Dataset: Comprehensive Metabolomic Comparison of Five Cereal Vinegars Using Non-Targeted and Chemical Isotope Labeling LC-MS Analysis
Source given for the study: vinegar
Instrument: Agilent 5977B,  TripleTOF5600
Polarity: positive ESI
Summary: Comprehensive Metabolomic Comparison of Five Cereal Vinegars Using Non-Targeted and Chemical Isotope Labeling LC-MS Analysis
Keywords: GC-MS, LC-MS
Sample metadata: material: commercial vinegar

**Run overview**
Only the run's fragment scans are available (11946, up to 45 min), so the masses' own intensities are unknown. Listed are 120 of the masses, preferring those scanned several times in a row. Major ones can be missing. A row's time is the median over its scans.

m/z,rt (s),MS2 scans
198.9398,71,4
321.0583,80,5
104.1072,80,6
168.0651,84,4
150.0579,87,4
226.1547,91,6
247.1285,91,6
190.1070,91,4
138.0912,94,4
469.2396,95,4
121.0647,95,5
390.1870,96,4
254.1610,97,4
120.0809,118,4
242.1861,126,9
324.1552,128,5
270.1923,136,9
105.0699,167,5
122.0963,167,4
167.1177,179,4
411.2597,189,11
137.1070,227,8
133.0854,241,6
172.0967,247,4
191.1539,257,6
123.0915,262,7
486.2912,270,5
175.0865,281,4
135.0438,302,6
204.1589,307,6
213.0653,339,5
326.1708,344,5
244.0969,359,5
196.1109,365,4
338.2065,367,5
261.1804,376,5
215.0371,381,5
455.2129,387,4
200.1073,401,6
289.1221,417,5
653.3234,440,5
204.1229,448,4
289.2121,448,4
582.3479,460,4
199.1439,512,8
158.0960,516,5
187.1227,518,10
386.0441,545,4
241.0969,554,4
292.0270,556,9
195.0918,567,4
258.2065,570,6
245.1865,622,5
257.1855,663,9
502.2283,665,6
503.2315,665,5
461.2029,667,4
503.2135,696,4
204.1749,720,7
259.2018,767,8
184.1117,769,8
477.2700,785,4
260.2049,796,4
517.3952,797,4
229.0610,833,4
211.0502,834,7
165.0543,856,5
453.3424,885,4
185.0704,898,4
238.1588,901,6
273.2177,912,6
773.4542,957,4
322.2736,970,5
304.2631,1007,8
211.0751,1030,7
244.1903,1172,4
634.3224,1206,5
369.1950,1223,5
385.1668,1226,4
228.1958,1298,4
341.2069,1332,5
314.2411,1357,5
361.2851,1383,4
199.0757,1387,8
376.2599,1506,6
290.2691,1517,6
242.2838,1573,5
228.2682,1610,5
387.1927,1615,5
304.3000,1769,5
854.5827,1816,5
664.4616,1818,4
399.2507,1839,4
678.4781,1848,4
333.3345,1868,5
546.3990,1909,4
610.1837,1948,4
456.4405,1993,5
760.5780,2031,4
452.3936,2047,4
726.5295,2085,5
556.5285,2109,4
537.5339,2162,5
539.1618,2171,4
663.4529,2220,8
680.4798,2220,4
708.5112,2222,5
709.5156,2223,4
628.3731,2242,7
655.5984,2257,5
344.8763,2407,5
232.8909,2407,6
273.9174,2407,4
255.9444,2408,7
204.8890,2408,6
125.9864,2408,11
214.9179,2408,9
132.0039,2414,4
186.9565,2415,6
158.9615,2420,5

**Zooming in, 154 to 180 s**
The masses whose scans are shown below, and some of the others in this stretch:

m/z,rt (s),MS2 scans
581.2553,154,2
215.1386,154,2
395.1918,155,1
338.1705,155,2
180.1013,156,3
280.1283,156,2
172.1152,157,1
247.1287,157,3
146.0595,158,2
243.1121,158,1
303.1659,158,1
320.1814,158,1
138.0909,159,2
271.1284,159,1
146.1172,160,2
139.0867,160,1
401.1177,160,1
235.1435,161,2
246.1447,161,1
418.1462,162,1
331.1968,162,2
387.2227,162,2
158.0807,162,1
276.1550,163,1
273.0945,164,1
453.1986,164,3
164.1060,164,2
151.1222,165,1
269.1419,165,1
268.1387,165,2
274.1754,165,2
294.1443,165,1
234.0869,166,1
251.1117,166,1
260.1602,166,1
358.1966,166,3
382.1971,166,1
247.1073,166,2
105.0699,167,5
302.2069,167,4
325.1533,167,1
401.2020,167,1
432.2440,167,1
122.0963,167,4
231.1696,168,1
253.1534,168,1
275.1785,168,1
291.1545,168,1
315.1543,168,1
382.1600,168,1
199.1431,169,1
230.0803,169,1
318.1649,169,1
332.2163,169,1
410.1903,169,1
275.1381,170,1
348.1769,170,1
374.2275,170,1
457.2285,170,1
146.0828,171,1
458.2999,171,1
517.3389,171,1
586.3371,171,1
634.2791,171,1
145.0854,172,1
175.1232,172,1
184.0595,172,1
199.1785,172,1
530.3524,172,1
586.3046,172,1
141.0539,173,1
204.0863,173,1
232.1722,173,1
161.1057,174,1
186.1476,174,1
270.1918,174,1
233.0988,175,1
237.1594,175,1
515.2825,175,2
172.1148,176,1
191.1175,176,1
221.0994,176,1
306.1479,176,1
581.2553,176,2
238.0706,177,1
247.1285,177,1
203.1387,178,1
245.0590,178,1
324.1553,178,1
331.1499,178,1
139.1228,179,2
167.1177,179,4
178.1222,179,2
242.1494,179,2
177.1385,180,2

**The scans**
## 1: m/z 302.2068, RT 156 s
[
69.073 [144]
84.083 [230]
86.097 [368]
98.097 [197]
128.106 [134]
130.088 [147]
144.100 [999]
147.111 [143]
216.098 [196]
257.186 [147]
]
Ion formula C14H28N3O4+; adduct and structure open. This scan alone may not settle the call. Some main peaks are unassigned, so the spectrum may be mixed.

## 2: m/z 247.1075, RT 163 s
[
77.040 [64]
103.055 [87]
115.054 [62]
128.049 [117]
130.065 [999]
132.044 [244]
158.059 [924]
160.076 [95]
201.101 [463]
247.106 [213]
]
C13H15N2O3+; most likely C13H14N2O3 as [M+H]+. No structure assigned. Confidence 0.94.
Possible structures for C13H14N2O3 [M+H]+ (probability): CC1NC(C(=O)O)CC12C(=O)Nc1ccccc12 (in silico) (0.10); CC1NC(C)C2(OC1=O)C(=O)Nc1ccccc12 (in silico) (0.03); other (0.87)
Peaks: 103.055 C8H7+ (loss of C5H8N2O3); 115.054 C9H7+ (loss of C4H8N2O3); 128.049 C9H6N+ (loss of C4H9NO3); 130.065 C9H8N+ (loss of C4H7NO3); 132.044 C8H6NO+ (loss of C5H9NO2); 160.076 C10H10NO+ (loss of C3H5NO2); 201.101 C12H13N2O+ (loss of CH2O2); 247.106 C13H15N2O3+ (precursor)

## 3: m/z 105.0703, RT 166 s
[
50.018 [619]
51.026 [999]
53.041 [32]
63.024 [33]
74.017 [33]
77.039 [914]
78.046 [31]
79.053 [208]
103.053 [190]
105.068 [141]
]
Ion formula C8H9+; adduct and structure open. This scan alone may not settle the call. Some main peaks are unassigned, so the spectrum may be mixed.

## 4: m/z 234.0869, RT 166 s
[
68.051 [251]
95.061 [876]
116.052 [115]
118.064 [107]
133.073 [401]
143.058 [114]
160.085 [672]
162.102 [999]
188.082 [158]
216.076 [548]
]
C11H12N3O3+; most likely C11H11N3O3 as [M+H]+. No structure assigned.

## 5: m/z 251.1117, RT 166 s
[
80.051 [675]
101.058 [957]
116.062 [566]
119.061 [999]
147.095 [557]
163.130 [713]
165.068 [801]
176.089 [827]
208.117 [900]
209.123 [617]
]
Fragments with one fitting formula: 80.051 C5H6N+.

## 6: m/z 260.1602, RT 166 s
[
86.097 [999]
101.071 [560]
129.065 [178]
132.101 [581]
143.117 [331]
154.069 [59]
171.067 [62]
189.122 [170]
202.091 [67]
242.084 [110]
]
C11H22N3O4+; most likely C11H21N3O4 as [M+H]+. No structure assigned. Confidence 0.94.
Possible structures for C11H21N3O4 [M+H]+ (probability): Ala-Gly-Leu, CC(C)CC(NC(=O)CNC(=O)C(C)N)C(=O)O (0.45); Ala-Gly-Ile, CCC(C)C(NC(=O)CNC(=O)C(C)N)C(=O)O (0.07); other (0.48)
Peaks: 86.097 C5H12N+ (loss of C6H10N2O4); 101.071 C4H9N2O+ (loss of C7H13NO3); 132.101 C6H14NO2+ (loss of C5H8N2O2); 143.117 C7H15N2O+ (loss of C4H7NO3); 171.067 C8H11O4+ (loss of C3H11N3)

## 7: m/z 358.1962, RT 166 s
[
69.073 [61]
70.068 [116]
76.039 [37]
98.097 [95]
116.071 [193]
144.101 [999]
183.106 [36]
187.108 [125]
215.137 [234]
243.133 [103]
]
C16H28N3O6+; most likely C16H27N3O6 as [M+H]+. No structure assigned. Confidence 0.98.
Peaks: 98.097 C6H12N+; 116.071 C5H10NO2+; 144.101 C7H14NO2+; 187.108 C8H15N2O3+ (loss of C8H13NO3); 243.133 C11H19N2O4+ (loss of C5H9NO2)

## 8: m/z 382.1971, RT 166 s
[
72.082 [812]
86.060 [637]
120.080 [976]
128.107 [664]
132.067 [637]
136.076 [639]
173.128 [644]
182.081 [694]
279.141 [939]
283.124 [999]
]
Fragments with one fitting formula: 86.060 C4H8NO+.

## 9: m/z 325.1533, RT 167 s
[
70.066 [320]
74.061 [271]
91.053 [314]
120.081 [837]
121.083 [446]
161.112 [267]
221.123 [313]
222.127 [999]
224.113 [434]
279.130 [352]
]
Fragments with one fitting formula: 120.081 C8H10N+, 74.061 C3H8NO+, 70.066 C4H8N+.

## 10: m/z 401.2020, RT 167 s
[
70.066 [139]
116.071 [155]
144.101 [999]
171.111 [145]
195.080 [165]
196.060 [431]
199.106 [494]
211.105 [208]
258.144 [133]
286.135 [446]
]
Best ion formula, uncertain: C17H29N4O7+. This spectrum alone may not be enough to confirm it. Confidence 0.56.
Peaks: 70.066 C4H8N+; 116.071 C5H10NO2+; 195.080 C14H11O+; 196.060 C9H10NO4+; 211.105 C5H15N4O5+ (loss of C12H14O2); 258.144 C11H20N3O4+ (loss of C6H9NO3)

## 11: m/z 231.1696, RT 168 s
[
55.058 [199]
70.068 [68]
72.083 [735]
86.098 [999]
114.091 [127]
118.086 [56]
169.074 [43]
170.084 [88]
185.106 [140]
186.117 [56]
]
Ion formula C11H23N2O3+; adduct and structure open. This scan alone may not settle the call. Some main peaks are unassigned, so the spectrum may be mixed.

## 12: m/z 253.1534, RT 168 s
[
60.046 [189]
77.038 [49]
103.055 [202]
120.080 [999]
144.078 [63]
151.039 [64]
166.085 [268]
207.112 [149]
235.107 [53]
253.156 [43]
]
Precursor loses C2H6O to 207.112.

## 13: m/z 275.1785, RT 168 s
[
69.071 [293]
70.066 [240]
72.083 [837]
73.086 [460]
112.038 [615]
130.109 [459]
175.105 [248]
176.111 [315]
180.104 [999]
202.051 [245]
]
Fragments with one fitting formula: 70.066 C4H8N+, 69.071 C5H9+.

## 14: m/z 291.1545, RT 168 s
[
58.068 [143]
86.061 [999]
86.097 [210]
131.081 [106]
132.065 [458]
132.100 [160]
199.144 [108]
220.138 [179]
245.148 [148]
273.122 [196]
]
C12H23N2O6+; most likely C12H22N2O6 as [M+H]+. No structure assigned. Confidence 0.92.
Peaks: 86.061 C4H8NO+; 86.097 C5H12N+; 131.081 C5H11N2O2+ (loss of C7H12O4); 132.065 C5H10NO3+ (loss of C7H13NO3); 199.144 C10H19N2O2+ (loss of C2H4O4); 273.122 C12H19NO6+•

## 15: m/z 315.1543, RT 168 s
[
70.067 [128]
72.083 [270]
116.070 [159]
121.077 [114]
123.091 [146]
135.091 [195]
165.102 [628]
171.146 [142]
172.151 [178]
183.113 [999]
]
Precursor loses C5H8O4 to 183.113, C6H12O6 to 135.091. Fragments with one fitting formula: 116.070 C5H10NO2+. Formula candidates: C14H23N2O6+, score 0.10.

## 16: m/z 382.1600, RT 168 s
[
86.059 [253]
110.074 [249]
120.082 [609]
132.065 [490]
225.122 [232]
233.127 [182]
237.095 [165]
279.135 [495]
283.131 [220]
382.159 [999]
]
Best ion formula, uncertain: C17H24N3O7+. Confidence 0.57.
Possible structures for C17H23N3O7 [M+H]+ (probability): CC(O)C(=O)NC(CO)C(=O)NC(Cc1ccccc1)C(=O)NCC(=O)O (in silico) (0.07); Phe-Asp-Thr, CC(O)C(NC(=O)C(CC(=O)O)NC(=O)C(N)Cc1ccccc1)C(=O)O (0.05); Phe-Glu-Ser, NC(Cc1ccccc1)C(=O)NC(CCC(=O)O)C(=O)NC(CO)C(=O)O (0.04); other (0.84)
Peaks: 86.059 C4H8NO+; 120.082 C8H10N+; 132.065 C5H10NO3+; 225.122 C11H17N2O3+ (loss of C6H7NO4); 279.135 C14H19N2O4+ (loss of C3H5NO3); 283.131 C13H19N2O5+ (loss of C4H5NO2); 382.159 C17H24N3O7+ (precursor)

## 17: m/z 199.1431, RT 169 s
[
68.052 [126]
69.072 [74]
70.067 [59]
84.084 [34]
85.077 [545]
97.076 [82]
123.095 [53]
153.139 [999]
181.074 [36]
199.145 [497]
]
Precursor loses CH2O2 to 153.139. Fragments with one fitting formula: 153.139 C9H17N2+, 97.076 C5H9N2+.

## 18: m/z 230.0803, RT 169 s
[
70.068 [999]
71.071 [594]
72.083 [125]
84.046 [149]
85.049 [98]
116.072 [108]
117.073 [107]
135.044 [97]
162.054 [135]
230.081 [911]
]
Best ion formula, uncertain: C13H12NO3+.

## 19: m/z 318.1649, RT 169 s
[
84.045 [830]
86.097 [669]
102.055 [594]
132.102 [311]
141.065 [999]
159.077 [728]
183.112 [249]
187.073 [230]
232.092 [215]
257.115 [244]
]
C13H24N3O6+; most likely C13H23N3O6 as [M+H]+. No structure assigned. Confidence 0.72.
Possible structures for C13H23N3O6 [M+H]+ (probability): Gly-Glu-Leu, CC(C)CC(NC(=O)C(CCC(=O)O)NC(=O)CN)C(=O)O (0.13); Ala-Asp-Ile, CCC(C)C(NC(=O)C(CC(=O)O)NC(=O)C(C)N)C(=O)O (0.11); Glu-Gly-Ile, CCC(C)C(NC(=O)CNC(=O)C(N)CCC(=O)O)C(=O)O (0.08); Gly-Glu-Ile, CCC(C)C(NC(=O)C(CCC(=O)O)NC(=O)CN)C(=O)O (0.08); Glu-Gly-Leu, CC(C)CC(NC(=O)CNC(=O)C(N)CCC(=O)O)C(=O)O (0.03); other (0.57)
Peaks: 84.045 C4H6NO+; 86.097 C5H12N+; 102.055 C4H8NO2+; 132.102 C6H14NO2+ (loss of C7H10N2O4); 141.065 C6H9N2O2+ (loss of C7H15NO4); 159.077 C6H11N2O3+ (loss of C7H13NO3); 183.112 C9H15N2O2+ (loss of C4H9NO4); 187.073 C7H11N2O4+ (loss of C6H13NO2); 257.115 C11H17N2O5+ (loss of C2H7NO)

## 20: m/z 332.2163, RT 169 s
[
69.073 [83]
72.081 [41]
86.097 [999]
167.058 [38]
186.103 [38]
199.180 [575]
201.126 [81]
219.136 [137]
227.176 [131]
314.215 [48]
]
C15H30N3O5+; most likely C15H29N3O5 as [M+H]+. No structure assigned. Confidence 0.95.
Possible structures for C15H29N3O5 [M+H]+ (probability): Ile-Ile-Ser, CCC(C)C(N)C(=O)NC(C(=O)NC(CO)C(=O)O)C(C)CC (0.09); Ile-Leu-Ser, CCC(C)C(N)C(=O)NC(CC(C)C)C(=O)NC(CO)C(=O)O (0.08); Leu-Ile-Ser, CCC(C)C(NC(=O)C(N)CC(C)C)C(=O)NC(CO)C(=O)O (0.07); Leu-Leu-Ser, CC(C)CC(N)C(=O)NC(CC(C)C)C(=O)NC(CO)C(=O)O (0.05); other (0.71)
Peaks: 72.081 C4H10N+; 86.097 C5H12N+; 199.180 C11H23N2O+ (loss of C4H7NO4); 219.136 C9H19N2O4+ (loss of C6H11NO); 227.176 C12H23N2O2+ (loss of C3H7NO3)

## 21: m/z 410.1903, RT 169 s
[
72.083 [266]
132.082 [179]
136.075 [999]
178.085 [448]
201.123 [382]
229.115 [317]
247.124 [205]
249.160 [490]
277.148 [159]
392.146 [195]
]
Unknown.

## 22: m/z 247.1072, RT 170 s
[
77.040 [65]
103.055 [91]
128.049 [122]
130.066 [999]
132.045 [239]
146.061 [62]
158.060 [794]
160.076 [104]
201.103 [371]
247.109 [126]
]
Ion formula C13H15N2O3+; adduct and structure open. Confidence 1.00.
Peaks: 77.040 C6H5+ (loss of C7H10N2O3); 103.055 C8H7+ (loss of C5H8N2O3); 128.049 C9H6N+ (loss of C4H9NO3); 130.066 C9H8N+ (loss of C4H7NO3); 132.045 C8H6NO+ (loss of C5H9NO2); 146.061 C9H8NO+ (loss of C4H7NO2); 158.060 C10H8NO+ (loss of C3H7NO2); 160.076 C10H10NO+ (loss of C3H5NO2); 201.103 C12H13N2O+ (loss of CH2O2); 247.109 C13H15N2O3+ (precursor)

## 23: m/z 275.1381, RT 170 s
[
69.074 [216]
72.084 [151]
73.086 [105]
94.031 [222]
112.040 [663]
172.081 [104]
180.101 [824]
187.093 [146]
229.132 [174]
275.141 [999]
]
Formula candidates: C15H19N2O3+, score 0.68. Top candidate: [M+H]+ of C15H18N2O3. Assuming C15H19N2O3+: fragment formulas: 180.101 C10H14NO2+, 112.040 C5H6NO2+.

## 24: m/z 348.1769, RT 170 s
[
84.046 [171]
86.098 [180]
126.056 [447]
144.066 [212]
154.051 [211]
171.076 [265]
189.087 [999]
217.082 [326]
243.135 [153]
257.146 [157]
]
C14H26N3O7+; most likely C14H25N3O7 as [M+H]+. No structure assigned. Confidence 0.95.
Possible structures for C14H25N3O7 [M+H]+ (probability): Ser-Glu-Leu, CC(C)CC(NC(=O)C(CCC(=O)O)NC(=O)C(N)CO)C(=O)O (0.24); Ser-Glu-Ile, CCC(C)C(NC(=O)C(CCC(=O)O)NC(=O)C(N)CO)C(=O)O (0.07); other (0.69)
Peaks: 126.056 C6H8NO2+; 144.066 C6H10NO3+; 154.051 C7H8NO3+ (loss of C7H18N2O4); 171.076 C7H11N2O3+ (loss of C7H15NO4); 189.087 C7H13N2O4+ (loss of C7H13NO3); 217.082 C8H13N2O5+ (loss of C6H13NO2); 243.135 C11H19N2O4+ (loss of C3H7NO3)

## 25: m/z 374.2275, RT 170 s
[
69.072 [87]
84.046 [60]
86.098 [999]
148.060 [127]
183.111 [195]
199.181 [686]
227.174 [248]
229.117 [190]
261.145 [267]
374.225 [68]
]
Ion formula C17H32N3O6+; adduct and structure open.

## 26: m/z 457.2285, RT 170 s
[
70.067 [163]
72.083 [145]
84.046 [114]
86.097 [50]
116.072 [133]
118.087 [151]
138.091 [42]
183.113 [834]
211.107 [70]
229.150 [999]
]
Ion formula C20H33N4O8+; adduct and structure open. Some main peaks are unassigned, so the spectrum may be mixed.

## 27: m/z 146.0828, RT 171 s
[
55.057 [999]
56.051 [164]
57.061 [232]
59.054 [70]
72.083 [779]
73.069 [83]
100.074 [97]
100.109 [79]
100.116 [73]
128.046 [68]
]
Precursor loses C2H2O3 to 72.083. Fragments with one fitting formula: 56.051 C3H6N+.

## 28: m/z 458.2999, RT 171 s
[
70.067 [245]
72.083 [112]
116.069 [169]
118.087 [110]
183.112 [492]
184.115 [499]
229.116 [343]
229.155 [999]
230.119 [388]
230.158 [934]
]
Fragments with one fitting formula: 118.087 C5H12NO2+.

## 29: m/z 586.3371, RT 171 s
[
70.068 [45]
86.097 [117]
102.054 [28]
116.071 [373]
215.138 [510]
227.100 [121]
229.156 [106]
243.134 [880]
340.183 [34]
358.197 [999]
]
Fragments with one fitting formula: 116.071 C5H10NO2+, 86.097 C5H12N+.

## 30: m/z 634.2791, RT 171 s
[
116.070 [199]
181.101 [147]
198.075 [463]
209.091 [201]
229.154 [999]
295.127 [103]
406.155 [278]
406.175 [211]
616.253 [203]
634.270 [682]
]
Fragments with one fitting formula: 116.070 C5H10NO2+.

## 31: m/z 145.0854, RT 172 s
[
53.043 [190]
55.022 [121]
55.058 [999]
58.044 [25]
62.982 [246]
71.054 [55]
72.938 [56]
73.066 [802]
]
Best ion formula, uncertain: C7H13O3+. This spectrum alone may not be enough to confirm it. Some main peaks are unassigned, so the spectrum may be mixed.

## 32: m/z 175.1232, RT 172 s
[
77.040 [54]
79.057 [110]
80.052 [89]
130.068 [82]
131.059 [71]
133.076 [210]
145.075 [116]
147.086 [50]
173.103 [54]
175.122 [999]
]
C11H15N2+; most likely C11H14N2 as [M+H]+. No structure assigned.

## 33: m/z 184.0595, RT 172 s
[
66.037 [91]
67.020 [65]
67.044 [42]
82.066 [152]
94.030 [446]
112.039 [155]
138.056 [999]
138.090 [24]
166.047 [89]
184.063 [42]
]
C8H10NO4+; most likely C8H9NO4 as [M+H]+. No structure assigned. Confidence 0.93.
Peaks: 82.066 C5H8N+ (loss of C3H2O4); 94.030 C5H4NO+ (loss of C3H6O3); 112.039 C5H6NO2+ (loss of C3H4O2); 138.056 C7H8NO2+ (loss of CH2O2); 184.063 C8H10NO4+ (precursor)

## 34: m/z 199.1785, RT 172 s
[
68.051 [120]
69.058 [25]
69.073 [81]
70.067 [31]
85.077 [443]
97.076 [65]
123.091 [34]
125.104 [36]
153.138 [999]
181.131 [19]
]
Precursor loses C2H6O to 153.138.

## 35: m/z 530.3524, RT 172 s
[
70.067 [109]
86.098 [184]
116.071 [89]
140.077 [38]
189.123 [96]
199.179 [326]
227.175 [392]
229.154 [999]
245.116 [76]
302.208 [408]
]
Best ion formula, uncertain: C25H48N5O7+. This spectrum alone may not be enough to confirm it. Confidence 0.61.
Peaks: 116.071 C5H10NO2+; 227.175 C12H23N2O2+; 229.154 C11H21N2O3+; 245.116 C10H17N2O5+; 302.208 C14H28N3O4+

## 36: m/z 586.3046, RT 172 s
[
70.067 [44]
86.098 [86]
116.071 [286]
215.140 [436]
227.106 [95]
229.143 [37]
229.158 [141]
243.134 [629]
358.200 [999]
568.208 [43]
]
C26H44N5O10+; most likely C26H43N5O10 as [M+H]+. No structure assigned. Confidence 0.99.
Peaks: 116.071 C5H10NO2+; 215.140 C10H19N2O3+; 229.158 C14H19N3+•; 243.134 C11H19N2O4+

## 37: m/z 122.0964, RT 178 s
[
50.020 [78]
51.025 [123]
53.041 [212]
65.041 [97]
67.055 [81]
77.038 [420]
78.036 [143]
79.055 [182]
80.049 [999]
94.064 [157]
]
Precursor loses C3H6 to 80.049. Formula candidates: C8H12N+, score 0.66. Top candidate: [M+H]+ of C8H11N. Assuming C8H12N+: assigned product ions: 80.049 C5H6N+, 79.055 C6H7+, 77.038 C6H5+, 67.055 C5H7+.

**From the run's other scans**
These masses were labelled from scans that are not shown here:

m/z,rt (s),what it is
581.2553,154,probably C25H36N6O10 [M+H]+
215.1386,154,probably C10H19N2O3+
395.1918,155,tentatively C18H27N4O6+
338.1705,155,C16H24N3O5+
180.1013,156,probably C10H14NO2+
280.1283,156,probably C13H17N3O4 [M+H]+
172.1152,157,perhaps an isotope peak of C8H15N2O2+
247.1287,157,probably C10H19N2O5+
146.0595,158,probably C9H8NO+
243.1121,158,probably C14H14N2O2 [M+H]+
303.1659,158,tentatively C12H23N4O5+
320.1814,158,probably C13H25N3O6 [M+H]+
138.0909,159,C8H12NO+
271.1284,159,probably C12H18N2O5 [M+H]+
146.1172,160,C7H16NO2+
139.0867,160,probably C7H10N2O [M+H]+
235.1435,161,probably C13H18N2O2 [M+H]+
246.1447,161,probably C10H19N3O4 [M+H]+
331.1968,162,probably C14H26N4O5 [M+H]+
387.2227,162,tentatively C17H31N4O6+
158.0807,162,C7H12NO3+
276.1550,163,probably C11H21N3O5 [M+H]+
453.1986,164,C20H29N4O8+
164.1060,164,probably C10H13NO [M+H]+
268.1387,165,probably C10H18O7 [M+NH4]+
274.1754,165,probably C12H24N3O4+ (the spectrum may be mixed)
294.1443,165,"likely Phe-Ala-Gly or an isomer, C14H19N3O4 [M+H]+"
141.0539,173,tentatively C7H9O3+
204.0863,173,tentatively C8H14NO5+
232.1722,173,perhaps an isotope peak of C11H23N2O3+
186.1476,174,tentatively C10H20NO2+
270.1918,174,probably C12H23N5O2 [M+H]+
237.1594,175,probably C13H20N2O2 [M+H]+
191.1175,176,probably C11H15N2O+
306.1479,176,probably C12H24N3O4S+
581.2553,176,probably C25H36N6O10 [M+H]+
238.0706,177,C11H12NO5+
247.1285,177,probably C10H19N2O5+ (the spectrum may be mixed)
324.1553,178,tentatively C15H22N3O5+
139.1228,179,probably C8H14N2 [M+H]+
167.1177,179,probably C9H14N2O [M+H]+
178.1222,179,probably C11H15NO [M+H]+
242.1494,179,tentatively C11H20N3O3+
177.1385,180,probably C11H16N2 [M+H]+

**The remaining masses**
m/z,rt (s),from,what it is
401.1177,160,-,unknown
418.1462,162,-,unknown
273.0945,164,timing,probably [M+Na]+ of the molecule that gives 268.1387 (C10H18O7)
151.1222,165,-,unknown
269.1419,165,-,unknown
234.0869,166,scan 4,probably C11H11N3O3 [M+H]+
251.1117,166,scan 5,unknown
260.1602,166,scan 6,probably C11H21N3O4 [M+H]+
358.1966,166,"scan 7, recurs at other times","probably C16H27N3O6 [M+H]+ (perhaps background, or a peak's tail)"
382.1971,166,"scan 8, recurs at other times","unknown (perhaps background, or a peak's tail)"
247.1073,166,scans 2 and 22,probably C13H14N2O3 [M+H]+
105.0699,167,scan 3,probably C8H9+ (the spectrum may be mixed)
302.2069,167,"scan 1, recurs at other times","probably C14H28N3O4+ (the spectrum may be mixed) (perhaps background, or a peak's tail)"
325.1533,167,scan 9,unknown
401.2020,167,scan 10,tentatively C17H29N4O7+
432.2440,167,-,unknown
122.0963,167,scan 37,unknown
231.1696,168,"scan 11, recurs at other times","probably C11H23N2O3+ (the spectrum may be mixed) (perhaps background, or a peak's tail)"
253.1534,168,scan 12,unknown
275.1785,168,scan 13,unknown
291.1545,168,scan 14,probably C12H22N2O6 [M+H]+
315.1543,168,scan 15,unknown
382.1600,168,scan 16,tentatively C17H24N3O7+
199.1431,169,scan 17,unknown
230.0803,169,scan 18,tentatively C13H12NO3+
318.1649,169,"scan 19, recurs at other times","probably C13H23N3O6 [M+H]+ (perhaps background, or a peak's tail)"
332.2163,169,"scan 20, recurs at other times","probably C15H29N3O5 [M+H]+ (perhaps background, or a peak's tail)"
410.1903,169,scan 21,unknown
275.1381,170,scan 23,unknown
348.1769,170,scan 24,probably C14H25N3O7 [M+H]+
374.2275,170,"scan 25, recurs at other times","probably C17H32N3O6+ (perhaps background, or a peak's tail)"
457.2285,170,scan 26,probably C20H33N4O8+ (the spectrum may be mixed)
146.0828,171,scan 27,unknown
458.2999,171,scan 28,unknown
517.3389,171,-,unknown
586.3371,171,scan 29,unknown
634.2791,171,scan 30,unknown
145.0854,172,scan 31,tentatively C7H13O3+ (the spectrum may be mixed)
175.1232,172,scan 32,probably C11H14N2 [M+H]+
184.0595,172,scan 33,probably C8H9NO4 [M+H]+
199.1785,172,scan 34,unknown
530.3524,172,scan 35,tentatively C25H48N5O7+
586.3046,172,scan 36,probably C26H43N5O10 [M+H]+
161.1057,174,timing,probably [M+Na]+ of the molecule that gives 139.1228 (C8H14N2)
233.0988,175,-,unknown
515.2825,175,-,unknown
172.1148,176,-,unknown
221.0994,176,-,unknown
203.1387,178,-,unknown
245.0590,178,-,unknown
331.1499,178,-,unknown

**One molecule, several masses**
- At 165 s, 2 masses probably come from one molecule, C10H18O7: 268.1387 [M+NH4]+ and 273.0945 [M+Na]+.
- At 179 s, 2 masses probably come from one molecule, C8H14N2: 139.1228 [M+H]+ and 161.1057 [M+Na]+.